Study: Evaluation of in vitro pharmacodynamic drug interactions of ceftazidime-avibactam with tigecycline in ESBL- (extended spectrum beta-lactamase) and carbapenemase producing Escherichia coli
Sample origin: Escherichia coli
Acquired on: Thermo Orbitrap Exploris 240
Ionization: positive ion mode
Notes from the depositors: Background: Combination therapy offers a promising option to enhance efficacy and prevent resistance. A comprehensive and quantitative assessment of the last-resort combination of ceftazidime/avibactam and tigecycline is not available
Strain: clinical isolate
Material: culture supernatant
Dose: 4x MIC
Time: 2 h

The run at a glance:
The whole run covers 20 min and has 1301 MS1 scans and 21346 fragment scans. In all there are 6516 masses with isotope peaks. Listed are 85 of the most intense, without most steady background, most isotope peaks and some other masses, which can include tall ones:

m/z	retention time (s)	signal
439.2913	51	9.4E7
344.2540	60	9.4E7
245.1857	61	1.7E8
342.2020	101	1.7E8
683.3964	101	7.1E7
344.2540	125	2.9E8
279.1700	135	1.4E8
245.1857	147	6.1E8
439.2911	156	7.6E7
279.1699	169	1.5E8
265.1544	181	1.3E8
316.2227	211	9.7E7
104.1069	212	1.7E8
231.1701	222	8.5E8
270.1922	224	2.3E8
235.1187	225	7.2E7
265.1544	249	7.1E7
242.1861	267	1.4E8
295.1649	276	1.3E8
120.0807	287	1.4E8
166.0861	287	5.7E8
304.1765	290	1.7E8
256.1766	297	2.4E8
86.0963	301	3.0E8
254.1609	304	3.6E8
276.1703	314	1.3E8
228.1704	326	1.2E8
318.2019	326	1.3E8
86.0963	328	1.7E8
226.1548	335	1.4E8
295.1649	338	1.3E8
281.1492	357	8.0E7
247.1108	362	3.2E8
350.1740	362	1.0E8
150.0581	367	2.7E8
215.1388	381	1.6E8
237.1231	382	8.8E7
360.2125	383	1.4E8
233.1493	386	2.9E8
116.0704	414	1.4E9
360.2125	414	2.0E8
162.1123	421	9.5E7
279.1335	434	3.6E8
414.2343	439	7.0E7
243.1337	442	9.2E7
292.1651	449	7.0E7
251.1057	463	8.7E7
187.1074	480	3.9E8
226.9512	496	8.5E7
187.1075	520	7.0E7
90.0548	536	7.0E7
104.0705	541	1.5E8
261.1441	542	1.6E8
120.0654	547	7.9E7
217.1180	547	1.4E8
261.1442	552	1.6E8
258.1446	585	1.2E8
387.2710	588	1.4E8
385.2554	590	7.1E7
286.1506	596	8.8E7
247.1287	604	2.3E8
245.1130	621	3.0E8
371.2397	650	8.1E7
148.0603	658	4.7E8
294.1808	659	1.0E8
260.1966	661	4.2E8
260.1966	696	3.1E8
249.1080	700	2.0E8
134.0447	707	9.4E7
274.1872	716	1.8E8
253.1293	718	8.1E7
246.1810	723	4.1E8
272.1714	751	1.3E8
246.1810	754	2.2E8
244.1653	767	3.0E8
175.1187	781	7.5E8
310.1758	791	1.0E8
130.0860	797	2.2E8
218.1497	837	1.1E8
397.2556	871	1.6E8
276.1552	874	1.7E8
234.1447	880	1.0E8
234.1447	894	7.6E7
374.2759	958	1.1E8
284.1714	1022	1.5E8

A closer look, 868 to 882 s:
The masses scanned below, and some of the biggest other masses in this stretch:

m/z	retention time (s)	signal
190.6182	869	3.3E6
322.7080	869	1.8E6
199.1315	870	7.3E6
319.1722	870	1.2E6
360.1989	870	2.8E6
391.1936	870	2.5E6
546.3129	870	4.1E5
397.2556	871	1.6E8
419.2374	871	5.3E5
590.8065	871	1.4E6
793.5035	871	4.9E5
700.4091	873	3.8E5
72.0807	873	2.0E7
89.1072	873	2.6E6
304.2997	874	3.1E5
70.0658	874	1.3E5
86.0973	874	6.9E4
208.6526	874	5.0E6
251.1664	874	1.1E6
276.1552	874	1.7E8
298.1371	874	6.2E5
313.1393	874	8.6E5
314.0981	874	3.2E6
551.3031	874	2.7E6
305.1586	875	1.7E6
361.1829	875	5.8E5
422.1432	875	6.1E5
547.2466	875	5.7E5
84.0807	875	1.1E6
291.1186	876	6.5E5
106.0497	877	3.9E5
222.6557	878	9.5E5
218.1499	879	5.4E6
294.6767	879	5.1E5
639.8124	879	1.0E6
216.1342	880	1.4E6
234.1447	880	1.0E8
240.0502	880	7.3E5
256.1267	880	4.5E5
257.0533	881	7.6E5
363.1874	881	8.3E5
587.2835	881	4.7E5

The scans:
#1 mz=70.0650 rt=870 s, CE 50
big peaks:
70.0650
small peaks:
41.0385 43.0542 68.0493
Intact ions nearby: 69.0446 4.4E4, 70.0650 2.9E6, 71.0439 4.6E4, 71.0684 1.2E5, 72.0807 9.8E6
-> Composition C4H8N+; not identified further. Possibly formed in the source. (p = 0.99).
Peak formulas, by exact mass: 41.0385 C3H5+; 43.0542 C3H7+; 70.0650 precursor

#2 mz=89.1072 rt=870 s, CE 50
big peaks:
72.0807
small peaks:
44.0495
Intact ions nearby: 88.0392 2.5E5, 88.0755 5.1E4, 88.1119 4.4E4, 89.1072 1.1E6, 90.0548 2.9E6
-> [M+H]+ of C4H12N2; best candidate, uncertain: Putrescine, NCCCCN. (p = 0.66). Likely class: Organonitrogen compounds.
Peak formulas, by exact mass: 72.0807 C4H10N+
Structure candidates for C4H12N2 [M+H]+, most likely first: 0.66 Putrescine, NCCCCN; 0.11 N-Ethylethylenediamine, CCNCCN; 0.23 none of these

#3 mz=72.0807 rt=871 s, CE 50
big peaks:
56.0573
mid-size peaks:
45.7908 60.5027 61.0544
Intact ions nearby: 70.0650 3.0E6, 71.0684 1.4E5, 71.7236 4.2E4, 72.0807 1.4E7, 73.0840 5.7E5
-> Comes out with scan 2, and together they fit one molecule, C4H12N2, as [M+H]+ there and [M+H-NH3]+ here. So this ion is probably C4H10N+.

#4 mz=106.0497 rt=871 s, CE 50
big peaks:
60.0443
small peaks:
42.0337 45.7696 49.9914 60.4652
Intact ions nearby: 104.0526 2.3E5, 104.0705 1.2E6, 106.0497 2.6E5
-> Ion C3H8NO3+, likely [M+H]+ of C3H7NO3; structure open. (p = 0.88). Likely class: Carboxylic acids and derivatives.
Peak formulas, by exact mass: 42.0337 C2H4N+; 60.0443 C2H6NO+
Structure candidates for C3H7NO3 [M+H]+, most likely first: 0.34 SERINE, NC(CO)C(=O)O; 0.66 none of these

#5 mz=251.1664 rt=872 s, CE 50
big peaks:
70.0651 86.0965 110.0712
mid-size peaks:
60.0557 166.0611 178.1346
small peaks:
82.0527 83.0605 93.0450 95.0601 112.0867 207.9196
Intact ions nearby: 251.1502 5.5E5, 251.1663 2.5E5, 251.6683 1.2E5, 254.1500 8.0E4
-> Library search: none. No formula scored well. The spectrum may be mixed.

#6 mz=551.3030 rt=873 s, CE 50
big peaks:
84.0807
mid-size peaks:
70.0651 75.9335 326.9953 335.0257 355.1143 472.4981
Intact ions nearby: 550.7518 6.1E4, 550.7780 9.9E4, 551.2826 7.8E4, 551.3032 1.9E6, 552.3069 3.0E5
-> Ion C22H43N6O10+, likely [2M+H]+ of C11H21N3O5; structure open. (p = 0.84). Likely class: Carboxylic acids and derivatives. This ion alone may not settle the call.
Peak formulas, by exact mass: 70.0651 C4H8N+; 84.0807 C5H10N+

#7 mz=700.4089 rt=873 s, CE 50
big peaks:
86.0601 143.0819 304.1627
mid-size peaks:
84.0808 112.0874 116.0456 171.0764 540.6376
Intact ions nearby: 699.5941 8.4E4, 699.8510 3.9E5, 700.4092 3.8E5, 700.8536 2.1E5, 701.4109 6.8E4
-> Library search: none. No formula scored well. Low-mass fragments fit 171.0764 C7H11N2O3+, 86.0601 C4H8NO+, 84.0808 C5H10N+. Often a marker: 84.0808 (lysine or pipecolate immonium); isomers are possible.

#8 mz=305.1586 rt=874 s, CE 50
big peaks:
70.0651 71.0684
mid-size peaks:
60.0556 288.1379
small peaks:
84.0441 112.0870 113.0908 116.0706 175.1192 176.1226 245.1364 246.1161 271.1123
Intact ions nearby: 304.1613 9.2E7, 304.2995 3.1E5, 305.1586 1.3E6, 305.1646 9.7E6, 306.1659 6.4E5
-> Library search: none. No formula scored well. Low-mass fragments fit 112.0870 C5H10N3+, 70.0651 C4H8N+. Often a marker: 70.0651 (proline immonium); isomers are possible. The spectrum may be mixed.

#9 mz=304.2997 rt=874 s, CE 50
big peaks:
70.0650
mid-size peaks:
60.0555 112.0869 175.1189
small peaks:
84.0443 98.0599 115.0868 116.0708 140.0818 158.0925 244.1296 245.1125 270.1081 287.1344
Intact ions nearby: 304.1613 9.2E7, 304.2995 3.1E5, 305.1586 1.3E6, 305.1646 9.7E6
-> Tentatively Benzododecinium, CCCCCCCCCCCC[N+](C)(C)Cc1ccccc1 or a related isomer (C21H38N, [M]+). (p = 0.68) The spectrum may be mixed.
Peak formulas, by exact mass: 70.0650 C4H8N+

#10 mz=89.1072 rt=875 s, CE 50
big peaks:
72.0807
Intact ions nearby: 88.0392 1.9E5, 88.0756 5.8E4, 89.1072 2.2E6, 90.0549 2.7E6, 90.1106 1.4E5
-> Ion C4H13N2+, likely [M+H]+ of C4H12N2; structure open. (p = 0.78). Likely class: Organonitrogen compounds. This scan alone may not settle the call.
Peak formulas, by exact mass: 72.0807 C4H10N+
Structure candidates for C4H12N2 [M+H]+, most likely first: 0.33 Putrescine, NCCCCN; 0.04 N-Ethylethylenediamine, CCNCCN; 0.04 1,1-Dimethylethylenediamine, CN(C)CCN; 0.59 none of these

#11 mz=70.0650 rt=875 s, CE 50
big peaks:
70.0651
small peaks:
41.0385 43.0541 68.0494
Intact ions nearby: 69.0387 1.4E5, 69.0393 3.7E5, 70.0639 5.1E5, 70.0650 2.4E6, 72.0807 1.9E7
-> Appears at about the same time as scan 6, whose fragments include this mass, so it may be a piece broken off in the ion source. From this scan alone: Composition C4H8N+; not identified further. Possibly formed in the source. (p = 0.99).
Peak formulas, by exact mass: 41.0385 C3H5+; 43.0541 C3H7+; 70.0651 precursor

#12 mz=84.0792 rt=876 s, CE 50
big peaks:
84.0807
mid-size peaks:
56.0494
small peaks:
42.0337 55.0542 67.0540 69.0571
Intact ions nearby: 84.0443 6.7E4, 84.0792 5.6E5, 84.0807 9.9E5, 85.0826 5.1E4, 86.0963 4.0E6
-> Ion C5H10N+, likely [M+H]+ of C5H9N; structure open. (p = 0.87).
Peak formulas, by exact mass: 42.0337 C2H4N+; 55.0542 C4H7+; 56.0494 C3H6N+; 67.0540 C5H7+; 84.0807 precursor
Structure candidates for C5H9N [M+H]+, most likely first: 0.11 Pentanenitrile, CCCCC#N; 0.05 2-ethyl-3-methyl-2H-azirine, CCC1N=C1C; 0.05 2-Methylbutyronitrile, CCC(C)C#N; 0.79 none of these

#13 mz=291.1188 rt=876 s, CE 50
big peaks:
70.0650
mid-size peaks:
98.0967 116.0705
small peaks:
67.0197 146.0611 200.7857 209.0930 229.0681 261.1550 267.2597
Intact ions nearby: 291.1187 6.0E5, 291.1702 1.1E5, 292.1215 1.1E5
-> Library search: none. Candidate ion formulas, none certain: C11H19N2O7+, score 0.16. Low-mass fragments fit 116.0705 C5H10NO2+, 98.0967 C6H12N+, 70.0650 C4H8N+. Often a marker: 70.0650 (proline immonium); isomers are possible.

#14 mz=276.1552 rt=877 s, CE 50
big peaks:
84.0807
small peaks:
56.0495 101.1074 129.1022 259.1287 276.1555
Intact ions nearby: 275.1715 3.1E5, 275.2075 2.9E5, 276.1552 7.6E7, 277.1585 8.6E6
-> Comes out with scan 6, and together they fit one molecule, C11H21N3O5, as [2M+H]+ there and [M+H]+ here. Tentatively lysylglutamic acid, NCCCCC(N)C(=O)NC(CCC(=O)O)C(=O)O or a related isomer (C11H21N3O5, [M+H]+). (p = 0.54). Likely class: Carboxylic acids and derivatives.
Peak formulas, by exact mass: 84.0807 C5H10N+; 129.1022 C6H13N2O+; 276.1555 precursor

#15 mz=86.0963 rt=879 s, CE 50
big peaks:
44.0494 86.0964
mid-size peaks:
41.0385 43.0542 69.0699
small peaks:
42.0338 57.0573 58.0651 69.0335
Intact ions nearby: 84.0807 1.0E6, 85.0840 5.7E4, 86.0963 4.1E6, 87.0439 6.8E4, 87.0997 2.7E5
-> Composition C5H12N+; not identified further. (p = 1.00).
Peak formulas, by exact mass: 41.0385 C3H5+; 42.0338 C2H4N+; 43.0542 C3H7+; 44.0494 C2H6N+; 69.0699 C5H9+; 86.0964 precursor

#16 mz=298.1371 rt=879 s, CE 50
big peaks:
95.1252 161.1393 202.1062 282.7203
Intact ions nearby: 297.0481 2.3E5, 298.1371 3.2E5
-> Appears at about the same time as scan 14, and together they fit one molecule, C11H21N3O5, as [M+H]+ there and [M+Na]+ here. The ion is then C11H21N3NaO5+.

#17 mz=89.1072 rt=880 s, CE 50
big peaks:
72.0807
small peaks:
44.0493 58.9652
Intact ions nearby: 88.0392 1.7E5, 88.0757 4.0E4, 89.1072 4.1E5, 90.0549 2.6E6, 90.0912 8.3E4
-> Ion C4H13N2+, likely [M+H]+ of C4H12N2; structure open. (p = 0.90). Likely class: Organonitrogen compounds.
Peak formulas, by exact mass: 44.0493 C2H6N+; 72.0807 C4H10N+
Structure candidates for C4H12N2 [M+H]+, most likely first: 0.37 Putrescine, NCCCCN; 0.03 1,1-Dimethylethylenediamine, CN(C)CCN; 0.60 none of these

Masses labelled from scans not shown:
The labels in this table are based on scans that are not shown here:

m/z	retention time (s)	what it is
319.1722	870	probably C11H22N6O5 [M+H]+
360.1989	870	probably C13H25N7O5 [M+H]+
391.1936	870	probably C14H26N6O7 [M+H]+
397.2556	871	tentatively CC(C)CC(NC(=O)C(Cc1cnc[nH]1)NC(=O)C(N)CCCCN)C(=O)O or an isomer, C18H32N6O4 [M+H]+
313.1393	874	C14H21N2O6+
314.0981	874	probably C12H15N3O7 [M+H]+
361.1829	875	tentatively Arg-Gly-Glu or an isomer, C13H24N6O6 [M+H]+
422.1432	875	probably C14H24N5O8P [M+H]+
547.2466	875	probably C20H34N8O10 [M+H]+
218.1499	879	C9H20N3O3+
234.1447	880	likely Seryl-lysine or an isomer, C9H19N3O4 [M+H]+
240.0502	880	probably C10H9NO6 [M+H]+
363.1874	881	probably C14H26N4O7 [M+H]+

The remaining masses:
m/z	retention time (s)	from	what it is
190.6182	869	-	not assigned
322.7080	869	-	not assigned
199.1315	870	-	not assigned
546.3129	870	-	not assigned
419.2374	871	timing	probably [M+Na]+ of the molecule that gives 397.2556 (C18H32N6O4)
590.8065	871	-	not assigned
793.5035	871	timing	probably [2M+H]+ of the molecule that gives 397.2556 (C18H32N6O4)
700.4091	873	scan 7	not assigned
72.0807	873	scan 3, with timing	probably [M+H-NH3]+ of the molecule that gives 89.1072 (tentatively Putrescine)
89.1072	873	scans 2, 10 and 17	tentatively Putrescine, C4H12N2 [M+H]+
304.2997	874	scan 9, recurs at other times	tentatively Benzododecinium or an isomer, C21H38N [M]+ (the spectrum may be mixed), usually a lab contaminant (perhaps background, or a peak's tail)
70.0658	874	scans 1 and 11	C4H8N+
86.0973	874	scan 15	C5H12N+
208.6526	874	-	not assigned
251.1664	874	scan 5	not assigned
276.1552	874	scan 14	tentatively lysylglutamic acid or an isomer, C11H21N3O5 [M+H]+
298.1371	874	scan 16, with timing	probably [M+Na]+ of the molecule that gives 276.1552 (tentatively lysylglutamic acid or an isomer)
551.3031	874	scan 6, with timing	probably [2M+H]+ of the molecule that gives 276.1552 (tentatively lysylglutamic acid or an isomer)
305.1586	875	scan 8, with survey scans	probably an isotope peak of 304.1613
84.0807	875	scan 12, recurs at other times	probably C5H9N [M+H]+ (perhaps background, or a peak's tail)
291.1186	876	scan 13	not assigned
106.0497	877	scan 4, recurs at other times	probably C3H7NO3 [M+H]+ (perhaps background, or a peak's tail)
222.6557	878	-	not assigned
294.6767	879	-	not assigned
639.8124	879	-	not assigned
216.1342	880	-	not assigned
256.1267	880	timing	probably [M+Na]+ of the molecule that gives 234.1447 (likely Seryl-lysine or an isomer)
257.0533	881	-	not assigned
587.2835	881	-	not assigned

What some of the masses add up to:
- At 871 s, 3 masses probably come from one molecule, tentatively CC(C)CC(NC(=O)C(Cc1cnc[nH]1)NC(=O)C(N)CCCCN)C(=O)O or an isomer (C18H32N6O4): 397.2556 [M+H]+, 419.2374 [M+Na]+ and 793.5035 [2M+H]+.
- At 873 s, 2 masses probably come from one molecule, tentatively Putrescine (C4H12N2): 89.1072 [M+H]+ and 72.0807 [M+H-NH3]+.
- At 874 s, 3 masses probably come from one molecule, tentatively lysylglutamic acid or an isomer (C11H21N3O5): 276.1552 [M+H]+, 298.1371 [M+Na]+ and 551.3031 [2M+H]+.
- At 880 s, 2 masses probably come from one molecule, likely Seryl-lysine or an isomer (C9H19N3O4): 234.1447 [M+H]+ and 256.1267 [M+Na]+.